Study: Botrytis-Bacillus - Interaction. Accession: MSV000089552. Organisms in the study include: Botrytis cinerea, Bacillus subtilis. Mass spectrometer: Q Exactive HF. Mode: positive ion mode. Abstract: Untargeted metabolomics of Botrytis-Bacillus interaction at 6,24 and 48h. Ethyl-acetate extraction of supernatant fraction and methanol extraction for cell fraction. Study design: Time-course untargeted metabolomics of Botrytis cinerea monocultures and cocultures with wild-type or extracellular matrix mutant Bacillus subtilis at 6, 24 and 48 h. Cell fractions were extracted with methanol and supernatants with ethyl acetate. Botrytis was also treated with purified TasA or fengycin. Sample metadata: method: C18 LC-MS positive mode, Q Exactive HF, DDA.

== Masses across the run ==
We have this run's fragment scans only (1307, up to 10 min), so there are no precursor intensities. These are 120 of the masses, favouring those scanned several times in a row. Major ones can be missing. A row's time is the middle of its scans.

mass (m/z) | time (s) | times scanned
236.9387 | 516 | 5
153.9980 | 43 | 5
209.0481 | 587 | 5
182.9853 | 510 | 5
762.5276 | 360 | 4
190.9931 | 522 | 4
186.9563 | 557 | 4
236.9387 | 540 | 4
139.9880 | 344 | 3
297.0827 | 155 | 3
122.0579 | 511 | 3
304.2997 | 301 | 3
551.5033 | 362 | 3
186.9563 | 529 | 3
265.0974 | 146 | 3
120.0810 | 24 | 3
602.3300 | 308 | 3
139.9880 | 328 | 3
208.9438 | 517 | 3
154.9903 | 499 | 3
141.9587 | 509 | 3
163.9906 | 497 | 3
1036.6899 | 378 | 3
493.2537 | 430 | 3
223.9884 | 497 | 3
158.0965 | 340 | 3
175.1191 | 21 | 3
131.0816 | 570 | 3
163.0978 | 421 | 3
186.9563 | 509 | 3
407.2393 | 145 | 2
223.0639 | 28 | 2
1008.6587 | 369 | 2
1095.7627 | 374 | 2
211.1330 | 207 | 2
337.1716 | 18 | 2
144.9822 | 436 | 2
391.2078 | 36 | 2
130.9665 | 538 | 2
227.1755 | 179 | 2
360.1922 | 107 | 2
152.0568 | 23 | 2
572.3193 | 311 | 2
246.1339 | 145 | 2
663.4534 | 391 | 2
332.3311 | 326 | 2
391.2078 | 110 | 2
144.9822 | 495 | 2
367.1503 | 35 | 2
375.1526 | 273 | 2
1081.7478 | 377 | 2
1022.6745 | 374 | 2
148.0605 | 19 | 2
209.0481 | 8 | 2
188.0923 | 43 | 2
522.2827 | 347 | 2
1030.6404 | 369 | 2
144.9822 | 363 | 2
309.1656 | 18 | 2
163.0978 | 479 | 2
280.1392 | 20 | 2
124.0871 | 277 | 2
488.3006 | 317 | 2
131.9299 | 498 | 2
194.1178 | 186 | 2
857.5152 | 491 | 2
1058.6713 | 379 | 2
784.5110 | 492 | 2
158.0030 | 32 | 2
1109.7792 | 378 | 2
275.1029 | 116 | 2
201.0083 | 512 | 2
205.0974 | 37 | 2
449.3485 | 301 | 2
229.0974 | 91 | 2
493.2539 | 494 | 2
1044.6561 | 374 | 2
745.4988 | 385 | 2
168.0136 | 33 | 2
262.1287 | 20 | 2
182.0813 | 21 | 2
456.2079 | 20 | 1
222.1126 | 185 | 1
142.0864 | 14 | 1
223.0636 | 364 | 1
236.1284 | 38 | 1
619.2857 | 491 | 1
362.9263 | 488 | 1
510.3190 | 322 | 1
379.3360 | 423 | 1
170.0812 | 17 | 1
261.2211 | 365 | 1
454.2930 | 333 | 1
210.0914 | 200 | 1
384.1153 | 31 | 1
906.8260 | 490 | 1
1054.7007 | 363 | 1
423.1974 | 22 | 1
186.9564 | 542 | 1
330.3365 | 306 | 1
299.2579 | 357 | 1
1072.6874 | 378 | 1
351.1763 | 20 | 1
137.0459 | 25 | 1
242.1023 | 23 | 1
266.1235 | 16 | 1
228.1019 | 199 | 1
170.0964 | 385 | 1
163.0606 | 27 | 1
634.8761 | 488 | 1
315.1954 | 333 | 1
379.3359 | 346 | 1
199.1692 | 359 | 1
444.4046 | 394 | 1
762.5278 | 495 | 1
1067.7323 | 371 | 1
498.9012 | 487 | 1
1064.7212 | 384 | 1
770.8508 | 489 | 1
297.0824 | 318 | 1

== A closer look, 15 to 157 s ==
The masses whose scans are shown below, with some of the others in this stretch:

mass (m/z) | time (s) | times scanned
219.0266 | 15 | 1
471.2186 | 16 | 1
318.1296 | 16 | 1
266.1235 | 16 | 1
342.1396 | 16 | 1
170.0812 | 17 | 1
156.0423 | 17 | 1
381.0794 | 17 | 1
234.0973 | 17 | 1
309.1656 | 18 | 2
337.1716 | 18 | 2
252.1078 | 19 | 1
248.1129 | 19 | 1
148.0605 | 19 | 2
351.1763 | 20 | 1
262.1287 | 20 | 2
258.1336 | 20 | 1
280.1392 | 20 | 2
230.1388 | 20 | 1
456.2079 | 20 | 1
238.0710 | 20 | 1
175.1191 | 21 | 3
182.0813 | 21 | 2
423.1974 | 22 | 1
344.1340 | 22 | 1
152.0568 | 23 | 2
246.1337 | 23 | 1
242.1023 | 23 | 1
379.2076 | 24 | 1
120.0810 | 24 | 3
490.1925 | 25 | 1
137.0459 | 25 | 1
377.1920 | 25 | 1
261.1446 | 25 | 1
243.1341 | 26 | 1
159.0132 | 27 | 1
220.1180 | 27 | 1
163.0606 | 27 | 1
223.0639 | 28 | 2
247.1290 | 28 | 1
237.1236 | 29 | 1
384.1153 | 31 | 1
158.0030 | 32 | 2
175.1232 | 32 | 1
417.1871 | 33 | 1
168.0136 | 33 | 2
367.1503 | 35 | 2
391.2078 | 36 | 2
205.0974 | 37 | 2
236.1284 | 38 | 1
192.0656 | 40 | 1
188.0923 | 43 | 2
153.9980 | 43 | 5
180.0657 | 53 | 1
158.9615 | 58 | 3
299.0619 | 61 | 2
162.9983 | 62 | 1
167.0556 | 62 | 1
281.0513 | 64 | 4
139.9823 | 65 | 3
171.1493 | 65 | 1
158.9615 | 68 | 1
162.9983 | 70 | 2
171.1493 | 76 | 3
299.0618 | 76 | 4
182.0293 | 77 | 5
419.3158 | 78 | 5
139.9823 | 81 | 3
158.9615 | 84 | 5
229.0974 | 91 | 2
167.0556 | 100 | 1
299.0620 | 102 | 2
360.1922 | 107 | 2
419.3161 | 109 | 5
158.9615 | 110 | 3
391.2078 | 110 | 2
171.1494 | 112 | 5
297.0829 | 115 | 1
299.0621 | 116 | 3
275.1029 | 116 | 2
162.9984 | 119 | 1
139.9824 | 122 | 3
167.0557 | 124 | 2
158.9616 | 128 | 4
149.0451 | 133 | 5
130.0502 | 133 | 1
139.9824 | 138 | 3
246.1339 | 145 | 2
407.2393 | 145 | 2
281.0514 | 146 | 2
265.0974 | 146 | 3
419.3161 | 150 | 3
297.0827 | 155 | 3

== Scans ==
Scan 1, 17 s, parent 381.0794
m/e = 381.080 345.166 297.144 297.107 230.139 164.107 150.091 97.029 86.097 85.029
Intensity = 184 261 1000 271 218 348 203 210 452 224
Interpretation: Fragments with one fitting formula: 164.107 C10H14NO+, 150.091 C9H12NO+, 97.029 C5H5O2+, 86.097 C5H12N+, 85.029 C4H5O2+.

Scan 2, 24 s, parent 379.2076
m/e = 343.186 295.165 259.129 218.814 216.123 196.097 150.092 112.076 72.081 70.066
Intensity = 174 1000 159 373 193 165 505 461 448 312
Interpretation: Ion formula probably C16H31N2O8+. Confidence 0.78.
Peak assignments:
70.066: C4H8N+
72.081: C4H10N+
112.076: C6H10NO+
150.092: C9H12NO+
196.097: C10H14NO3+
216.123: C10H18NO4+
259.129: C11H19N2O5+
343.186: C16H27N2O6+ loss of 2 H2O

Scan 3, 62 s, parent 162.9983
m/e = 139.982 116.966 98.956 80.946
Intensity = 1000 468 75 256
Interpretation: Likely inorganic or metal-containing ion. Confidence 0.80.

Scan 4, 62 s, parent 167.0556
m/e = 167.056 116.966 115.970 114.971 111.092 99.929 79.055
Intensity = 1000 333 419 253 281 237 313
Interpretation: Likely inorganic or metal-containing ion. A better scan would help confirm this. Confidence 0.78.

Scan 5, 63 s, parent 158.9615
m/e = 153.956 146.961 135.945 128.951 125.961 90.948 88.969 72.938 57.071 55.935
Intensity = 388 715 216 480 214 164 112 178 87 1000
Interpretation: Likely salt cluster ion. Confidence 0.80.

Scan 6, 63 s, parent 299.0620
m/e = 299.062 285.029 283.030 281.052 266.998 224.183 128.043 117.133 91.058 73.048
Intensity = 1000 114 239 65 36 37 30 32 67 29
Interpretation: Likely metal adduct ion. Confidence 0.52.

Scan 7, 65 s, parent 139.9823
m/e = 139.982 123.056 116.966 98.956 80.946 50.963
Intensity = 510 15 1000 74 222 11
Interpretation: Likely inorganic or metal-containing ion. Confidence 0.65.

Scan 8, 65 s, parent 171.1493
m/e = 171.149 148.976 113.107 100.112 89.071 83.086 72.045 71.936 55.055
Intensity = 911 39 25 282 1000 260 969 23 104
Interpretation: Ion C9H19N2O+, likely [M+H]+ of C9H18N2O; structure open. Confidence 0.89.
Peak assignments:
55.055: C4H7+
72.045: C3H6NO+ loss of C6H13N
83.086: C6H11+ loss of C3H8N2O
89.071: C3H9N2O+ loss of C6H10
100.112: C6H14N+ loss of C3H5NO
171.149: C9H19N2O+ precursor
Chance of each structure for C9H18N2O [M+H]+:
3-Cyclohexyl-1,1-dimethylurea, CN(C)C(=O)NC1CCCCC1 0.28
something else 0.72

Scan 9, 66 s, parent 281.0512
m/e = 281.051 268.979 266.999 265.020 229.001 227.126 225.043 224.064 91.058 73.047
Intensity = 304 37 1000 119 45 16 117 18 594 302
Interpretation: Likely siloxane background ion. Confidence 0.95.

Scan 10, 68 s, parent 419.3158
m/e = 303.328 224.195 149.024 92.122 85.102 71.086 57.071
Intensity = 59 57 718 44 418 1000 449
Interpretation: Ion C26H43O4+, likely [M+H]+ of C26H42O4; structure open. Confidence 0.97. Likely class: Benzene and substituted derivatives.
Peak assignments:
57.071: C4H9+
71.086: C5H11+
85.102: C6H13+
149.024: C8H5O3+

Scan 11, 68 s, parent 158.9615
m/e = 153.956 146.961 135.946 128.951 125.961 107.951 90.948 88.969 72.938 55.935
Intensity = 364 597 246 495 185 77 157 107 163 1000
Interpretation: Likely salt cluster ion. Confidence 0.80.

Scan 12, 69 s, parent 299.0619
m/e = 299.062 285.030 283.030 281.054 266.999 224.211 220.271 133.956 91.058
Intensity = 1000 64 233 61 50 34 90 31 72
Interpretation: Likely metal adduct ion. Confidence 0.52.

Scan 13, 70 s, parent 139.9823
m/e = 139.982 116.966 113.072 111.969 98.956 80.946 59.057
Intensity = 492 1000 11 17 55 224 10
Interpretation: Likely inorganic or metal-containing ion. Confidence 0.80.

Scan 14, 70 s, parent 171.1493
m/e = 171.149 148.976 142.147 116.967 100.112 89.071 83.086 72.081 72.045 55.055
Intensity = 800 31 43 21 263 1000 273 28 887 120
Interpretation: Ion C9H19N2O+, likely [M+H]+ of C9H18N2O; structure open. Confidence 0.89.
Peak assignments:
55.055: C4H7+
72.045: C3H6NO+ loss of C6H13N
83.086: C6H11+ loss of C3H8N2O
89.071: C3H9N2O+ loss of C6H10
100.112: C6H14N+ loss of C3H5NO
171.149: C9H19N2O+ precursor
Chance of each structure for C9H18N2O [M+H]+:
3-Cyclohexyl-1,1-dimethylurea, CN(C)C(=O)NC1CCCCC1 0.28
something else 0.72

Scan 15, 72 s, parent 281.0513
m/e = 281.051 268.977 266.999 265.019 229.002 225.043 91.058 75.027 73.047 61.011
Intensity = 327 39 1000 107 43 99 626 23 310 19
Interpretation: Likely siloxane background ion. Confidence 0.95.

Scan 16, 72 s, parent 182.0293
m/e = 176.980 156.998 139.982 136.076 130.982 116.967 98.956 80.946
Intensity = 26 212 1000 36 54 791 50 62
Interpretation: Likely inorganic or metal-containing ion. Confidence 0.80.

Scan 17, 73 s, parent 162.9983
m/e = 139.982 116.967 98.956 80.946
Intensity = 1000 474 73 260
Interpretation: Likely inorganic or metal-containing ion. Confidence 0.80.

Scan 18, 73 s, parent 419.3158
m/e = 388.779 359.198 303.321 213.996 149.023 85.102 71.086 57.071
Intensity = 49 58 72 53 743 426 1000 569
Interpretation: Ion C26H43O4+, likely [M+H]+ of C26H42O4; structure open. Confidence 0.97.
Peak assignments:
57.071: C4H9+
71.086: C5H11+
85.102: C6H13+
149.023: C8H5O3+

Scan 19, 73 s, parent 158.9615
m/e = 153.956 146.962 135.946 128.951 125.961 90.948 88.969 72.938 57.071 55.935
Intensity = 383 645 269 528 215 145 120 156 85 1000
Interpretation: Likely salt cluster ion. Confidence 0.80.

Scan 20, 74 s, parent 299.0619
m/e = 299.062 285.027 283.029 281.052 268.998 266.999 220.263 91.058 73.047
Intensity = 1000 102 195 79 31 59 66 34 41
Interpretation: Likely metal adduct ion. Confidence 0.52.

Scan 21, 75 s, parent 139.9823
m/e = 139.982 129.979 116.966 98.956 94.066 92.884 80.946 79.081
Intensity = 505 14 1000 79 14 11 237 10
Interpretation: Likely inorganic or metal-containing ion. Confidence 0.80.

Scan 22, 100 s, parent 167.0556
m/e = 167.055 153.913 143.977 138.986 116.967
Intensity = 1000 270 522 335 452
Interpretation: Likely inorganic or metal-containing ion. A better scan would help confirm this. Confidence 0.78.

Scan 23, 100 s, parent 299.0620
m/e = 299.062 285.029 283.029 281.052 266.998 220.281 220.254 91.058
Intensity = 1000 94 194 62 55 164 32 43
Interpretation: Likely metal adduct ion. Confidence 0.52.

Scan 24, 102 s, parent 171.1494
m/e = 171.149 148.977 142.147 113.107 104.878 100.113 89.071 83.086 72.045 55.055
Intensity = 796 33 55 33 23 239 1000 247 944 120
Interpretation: Ion C9H19N2O+, likely [M+H]+ of C9H18N2O; structure open. Confidence 0.89.
Peak assignments:
55.055: C4H7+
72.045: C3H6NO+ loss of C6H13N
83.086: C6H11+ loss of C3H8N2O
89.071: C3H9N2O+ loss of C6H10
100.113: C6H14N+ loss of C3H5NO
171.149: C9H19N2O+ precursor
Chance of each structure for C9H18N2O [M+H]+:
3-Cyclohexyl-1,1-dimethylurea, CN(C)C(=O)NC1CCCCC1 0.28
something else 0.72

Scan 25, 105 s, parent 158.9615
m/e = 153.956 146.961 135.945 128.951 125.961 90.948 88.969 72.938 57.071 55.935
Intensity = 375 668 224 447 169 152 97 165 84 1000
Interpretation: Likely salt cluster ion. Confidence 0.80.

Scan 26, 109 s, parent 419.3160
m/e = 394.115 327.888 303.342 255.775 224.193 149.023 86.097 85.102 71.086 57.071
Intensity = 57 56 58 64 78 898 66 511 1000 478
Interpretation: Ion C26H43O4+, likely [M+H]+ of C26H42O4; structure open. Confidence 0.96. Likely class: Benzene and substituted derivatives.
Peak assignments:
57.071: C4H9+
71.086: C5H11+
85.102: C6H13+
149.023: C8H5O3+

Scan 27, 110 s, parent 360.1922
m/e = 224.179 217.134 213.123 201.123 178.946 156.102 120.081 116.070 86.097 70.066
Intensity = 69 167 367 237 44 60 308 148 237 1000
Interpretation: [M+H]+ of C19H25N3O4; a weak lead is Phe-Pro-Pro, NC(Cc1ccccc1)C(=O)N1CCCC1C(=O)N1CCCC1C(=O)O or something close to it. Confidence 0.70. Likely class: Polypeptides.
Peak assignments:
70.066: C4H8N+
86.097: C5H12N+
116.070: C5H10NO2+
120.081: C8H10N+
156.102: C8H14NO2+
201.123: C9H17N2O3+
213.123: C10H17N2O3+
217.134: C13H17N2O+

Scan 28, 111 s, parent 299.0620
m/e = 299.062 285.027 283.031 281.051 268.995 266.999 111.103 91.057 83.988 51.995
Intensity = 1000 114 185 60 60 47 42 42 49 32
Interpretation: Likely metal adduct ion. Confidence 0.52.

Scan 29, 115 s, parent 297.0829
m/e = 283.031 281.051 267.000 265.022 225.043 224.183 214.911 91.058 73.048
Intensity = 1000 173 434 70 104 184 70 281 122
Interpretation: Reads as iron adduct ion (FeC10H25O4S+). Confidence 0.68.

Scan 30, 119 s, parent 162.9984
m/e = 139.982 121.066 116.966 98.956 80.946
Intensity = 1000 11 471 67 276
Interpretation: Likely inorganic or metal-containing ion. Confidence 0.80.

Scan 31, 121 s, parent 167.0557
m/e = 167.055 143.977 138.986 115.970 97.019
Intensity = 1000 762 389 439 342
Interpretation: Likely inorganic or metal-containing ion. A better scan would help confirm this. Confidence 0.78.

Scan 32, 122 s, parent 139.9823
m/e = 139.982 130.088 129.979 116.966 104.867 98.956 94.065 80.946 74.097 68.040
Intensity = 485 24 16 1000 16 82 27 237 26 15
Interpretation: Likely inorganic or metal-containing ion. Confidence 0.80.

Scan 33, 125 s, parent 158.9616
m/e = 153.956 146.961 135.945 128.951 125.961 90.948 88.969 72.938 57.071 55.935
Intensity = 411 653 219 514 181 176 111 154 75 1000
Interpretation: Likely salt cluster ion. Confidence 0.80.

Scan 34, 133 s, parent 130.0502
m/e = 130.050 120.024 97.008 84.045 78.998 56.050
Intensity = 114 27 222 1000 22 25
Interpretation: Ion C5H8NO3+, likely [M+H]+ of C5H7NO3; structure open. Confidence 0.77.
Peak assignments:
84.045: C4H6NO+ loss of CH2O2
130.050: C5H8NO3+ precursor
Chance of each structure for C5H7NO3 [M+H]+:
Pyroglutamic acid, O=C1CCC(C(=O)O)N1 0.27
something else 0.73

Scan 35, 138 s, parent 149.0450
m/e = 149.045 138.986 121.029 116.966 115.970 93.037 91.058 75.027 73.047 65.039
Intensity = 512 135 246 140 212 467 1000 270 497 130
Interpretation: No confident match or formula.

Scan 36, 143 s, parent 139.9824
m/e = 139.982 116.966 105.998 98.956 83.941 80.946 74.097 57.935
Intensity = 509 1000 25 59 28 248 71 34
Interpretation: Likely inorganic or metal-containing ion. Confidence 0.80.

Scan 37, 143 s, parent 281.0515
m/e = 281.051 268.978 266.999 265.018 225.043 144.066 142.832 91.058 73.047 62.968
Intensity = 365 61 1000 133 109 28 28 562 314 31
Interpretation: Likely siloxane background ion. Confidence 0.95.

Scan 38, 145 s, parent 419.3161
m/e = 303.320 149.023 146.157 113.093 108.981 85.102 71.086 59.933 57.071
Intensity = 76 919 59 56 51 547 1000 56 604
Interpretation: Ion C26H43O4+, likely [M+H]+ of C26H42O4; structure open. Confidence 0.97. Likely class: Benzene and substituted derivatives.
Peak assignments:
57.071: C4H9+
71.086: C5H11+
85.102: C6H13+
149.023: C8H5O3+

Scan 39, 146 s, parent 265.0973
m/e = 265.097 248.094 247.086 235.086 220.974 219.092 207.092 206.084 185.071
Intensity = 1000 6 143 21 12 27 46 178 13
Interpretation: [M+H]+ of C16H12N2O2, probably Perlolyrine, OCc1ccc(-c2nccc3c2[nH]c2ccccc23)o1. Confidence 0.73.
Peak assignments:
185.071: C11H9N2O+ loss of C5H4O
206.084: C14H10N2+•
207.092: C14H11N2+ loss of C2H2O2
219.092: C15H11N2+ loss of CH2O2
247.086: C16H11N2O+ loss of H2O
265.097: C16H13N2O2+ precursor
Chance of each structure for C16H12N2O2 [M+H]+:
Perlolyrine, OCc1ccc(-c2nccc3c2[nH]c2ccccc23)o1 0.73
something else 0.27

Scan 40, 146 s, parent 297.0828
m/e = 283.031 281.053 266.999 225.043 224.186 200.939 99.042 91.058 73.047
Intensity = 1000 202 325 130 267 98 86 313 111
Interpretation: Reads as iron adduct ion (FeC10H25O4S+). Confidence 0.68.

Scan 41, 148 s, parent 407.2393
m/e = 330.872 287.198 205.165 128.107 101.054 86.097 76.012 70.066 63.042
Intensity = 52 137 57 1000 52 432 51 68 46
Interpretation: Fragments with one fitting formula: 128.107 C7H14NO+, 86.097 C5H12N+, 70.066 C4H8N+. Candidate ion formulas, none certain: C18H35N2O8+ 0.40.

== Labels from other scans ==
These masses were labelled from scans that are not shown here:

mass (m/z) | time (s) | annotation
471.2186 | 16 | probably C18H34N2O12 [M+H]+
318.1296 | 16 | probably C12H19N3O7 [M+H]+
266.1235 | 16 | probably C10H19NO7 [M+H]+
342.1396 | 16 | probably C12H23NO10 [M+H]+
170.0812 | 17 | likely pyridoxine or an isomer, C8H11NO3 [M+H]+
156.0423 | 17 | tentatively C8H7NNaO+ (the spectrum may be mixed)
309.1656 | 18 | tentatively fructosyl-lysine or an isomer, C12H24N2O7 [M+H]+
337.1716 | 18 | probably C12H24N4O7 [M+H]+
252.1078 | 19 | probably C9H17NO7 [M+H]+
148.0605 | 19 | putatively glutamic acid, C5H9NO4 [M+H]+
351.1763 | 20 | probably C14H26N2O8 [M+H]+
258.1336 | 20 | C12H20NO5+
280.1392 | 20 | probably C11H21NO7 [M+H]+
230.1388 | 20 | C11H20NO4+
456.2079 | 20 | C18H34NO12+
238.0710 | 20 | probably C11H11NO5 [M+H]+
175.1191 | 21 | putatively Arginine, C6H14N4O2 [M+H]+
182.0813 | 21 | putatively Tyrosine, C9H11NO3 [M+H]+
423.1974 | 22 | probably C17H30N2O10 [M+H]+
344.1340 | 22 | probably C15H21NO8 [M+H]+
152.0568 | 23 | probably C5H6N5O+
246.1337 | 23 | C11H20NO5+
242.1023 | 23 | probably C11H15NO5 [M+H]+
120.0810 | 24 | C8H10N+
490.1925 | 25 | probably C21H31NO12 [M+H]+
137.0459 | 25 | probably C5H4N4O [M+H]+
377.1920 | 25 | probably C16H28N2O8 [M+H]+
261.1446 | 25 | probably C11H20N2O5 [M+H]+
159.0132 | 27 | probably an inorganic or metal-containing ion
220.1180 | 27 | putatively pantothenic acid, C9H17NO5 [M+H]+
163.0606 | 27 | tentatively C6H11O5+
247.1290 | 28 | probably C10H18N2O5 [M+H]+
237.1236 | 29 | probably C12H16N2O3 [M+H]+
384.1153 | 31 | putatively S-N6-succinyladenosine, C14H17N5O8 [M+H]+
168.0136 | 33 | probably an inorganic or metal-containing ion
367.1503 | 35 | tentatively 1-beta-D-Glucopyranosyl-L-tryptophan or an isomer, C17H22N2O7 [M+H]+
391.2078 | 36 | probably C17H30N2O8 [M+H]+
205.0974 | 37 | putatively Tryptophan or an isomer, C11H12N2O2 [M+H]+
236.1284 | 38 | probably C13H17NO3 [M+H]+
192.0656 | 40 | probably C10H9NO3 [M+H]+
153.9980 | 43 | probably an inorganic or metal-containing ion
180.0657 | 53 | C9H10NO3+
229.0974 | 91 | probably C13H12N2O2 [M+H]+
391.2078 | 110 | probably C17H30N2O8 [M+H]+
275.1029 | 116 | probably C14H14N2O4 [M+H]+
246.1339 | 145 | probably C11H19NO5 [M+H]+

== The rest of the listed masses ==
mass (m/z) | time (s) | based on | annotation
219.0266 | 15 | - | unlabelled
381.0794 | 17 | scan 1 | unlabelled
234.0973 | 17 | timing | probably [M+H-H2O]+ of the molecule that gives 252.1078 (C9H17NO7)
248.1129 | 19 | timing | probably [M+H-H2O]+ of the molecule that gives 266.1235 (C10H19NO7)
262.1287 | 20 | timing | probably [M+H-H2O]+ of the molecule that gives 280.1392 (C11H21NO7)
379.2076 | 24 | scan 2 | tentatively C16H31N2O8+
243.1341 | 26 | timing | probably [M+H-H2O]+ of the molecule that gives 261.1446 (C11H20N2O5)
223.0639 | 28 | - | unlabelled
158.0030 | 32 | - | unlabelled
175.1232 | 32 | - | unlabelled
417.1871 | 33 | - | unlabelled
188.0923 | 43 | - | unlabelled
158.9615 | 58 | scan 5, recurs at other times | probably a salt cluster ion (perhaps background, or a peak's tail)
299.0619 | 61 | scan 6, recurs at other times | probably a metal adduct ion (perhaps background, or a peak's tail)
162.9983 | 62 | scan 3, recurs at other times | probably an inorganic or metal-containing ion (perhaps background, or a peak's tail)
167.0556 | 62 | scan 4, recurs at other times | probably an inorganic or metal-containing ion (perhaps background, or a peak's tail)
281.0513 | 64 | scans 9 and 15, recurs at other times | probably a siloxane background ion (perhaps background, or a peak's tail)
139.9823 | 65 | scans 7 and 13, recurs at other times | probably an inorganic or metal-containing ion (perhaps background, or a peak's tail)
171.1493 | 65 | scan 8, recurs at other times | probably C9H18N2O [M+H]+ (perhaps background, or a peak's tail)
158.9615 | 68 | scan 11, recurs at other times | probably a salt cluster ion (perhaps background, or a peak's tail)
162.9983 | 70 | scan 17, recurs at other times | probably an inorganic or metal-containing ion (perhaps background, or a peak's tail)
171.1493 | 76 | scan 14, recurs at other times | probably C9H18N2O [M+H]+ (perhaps background, or a peak's tail)
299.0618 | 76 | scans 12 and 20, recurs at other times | probably a metal adduct ion (perhaps background, or a peak's tail)
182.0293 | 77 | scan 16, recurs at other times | probably an inorganic or metal-containing ion (perhaps background, or a peak's tail)
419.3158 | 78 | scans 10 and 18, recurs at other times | probably C26H42O4 [M+H]+ (perhaps background, or a peak's tail)
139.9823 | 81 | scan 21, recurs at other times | probably an inorganic or metal-containing ion (perhaps background, or a peak's tail)
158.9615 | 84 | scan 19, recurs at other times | probably a salt cluster ion (perhaps background, or a peak's tail)
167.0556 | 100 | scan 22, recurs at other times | probably an inorganic or metal-containing ion (perhaps background, or a peak's tail)
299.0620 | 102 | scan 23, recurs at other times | probably a metal adduct ion (perhaps background, or a peak's tail)
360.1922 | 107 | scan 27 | tentatively Phe-Pro-Pro or an isomer, C19H25N3O4 [M+H]+
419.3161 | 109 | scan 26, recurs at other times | probably C26H42O4 [M+H]+ (perhaps background, or a peak's tail)
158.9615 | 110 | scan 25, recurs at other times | probably a salt cluster ion (perhaps background, or a peak's tail)
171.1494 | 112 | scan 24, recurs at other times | probably C9H18N2O [M+H]+ (perhaps background, or a peak's tail)
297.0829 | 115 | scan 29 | probably an iron adduct ion
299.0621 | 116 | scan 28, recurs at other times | probably a metal adduct ion (perhaps background, or a peak's tail)
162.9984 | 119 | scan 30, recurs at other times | probably an inorganic or metal-containing ion (perhaps background, or a peak's tail)
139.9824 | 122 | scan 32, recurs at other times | probably an inorganic or metal-containing ion (perhaps background, or a peak's tail)
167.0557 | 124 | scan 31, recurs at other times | probably an inorganic or metal-containing ion (perhaps background, or a peak's tail)
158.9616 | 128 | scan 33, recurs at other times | probably a salt cluster ion (perhaps background, or a peak's tail)
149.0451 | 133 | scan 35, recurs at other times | unlabelled (perhaps background, or a peak's tail)
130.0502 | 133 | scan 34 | probably C5H7NO3 [M+H]+
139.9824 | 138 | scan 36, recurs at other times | probably an inorganic or metal-containing ion (perhaps background, or a peak's tail)
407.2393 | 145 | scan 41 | unlabelled
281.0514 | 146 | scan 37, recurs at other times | probably a siloxane background ion (perhaps background, or a peak's tail)
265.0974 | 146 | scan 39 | likely Perlolyrine, C16H12N2O2 [M+H]+
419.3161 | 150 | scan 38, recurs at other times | probably C26H42O4 [M+H]+ (perhaps background, or a peak's tail)
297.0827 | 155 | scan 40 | probably an iron adduct ion

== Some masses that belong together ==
- At 16 s, 2 masses probably come from one molecule, C10H19NO7: 266.1235 [M+H]+ and 248.1129 [M+H-H2O]+.
- At 19 s, 2 masses probably come from one molecule, C9H17NO7: 252.1078 [M+H]+ and 234.0973 [M+H-H2O]+.
- At 20 s, 2 masses probably come from one molecule, C11H21NO7: 280.1392 [M+H]+ and 262.1287 [M+H-H2O]+.
- At 25 s, 2 masses probably come from one molecule, C11H20N2O5: 261.1446 [M+H]+ and 243.1341 [M+H-H2O]+.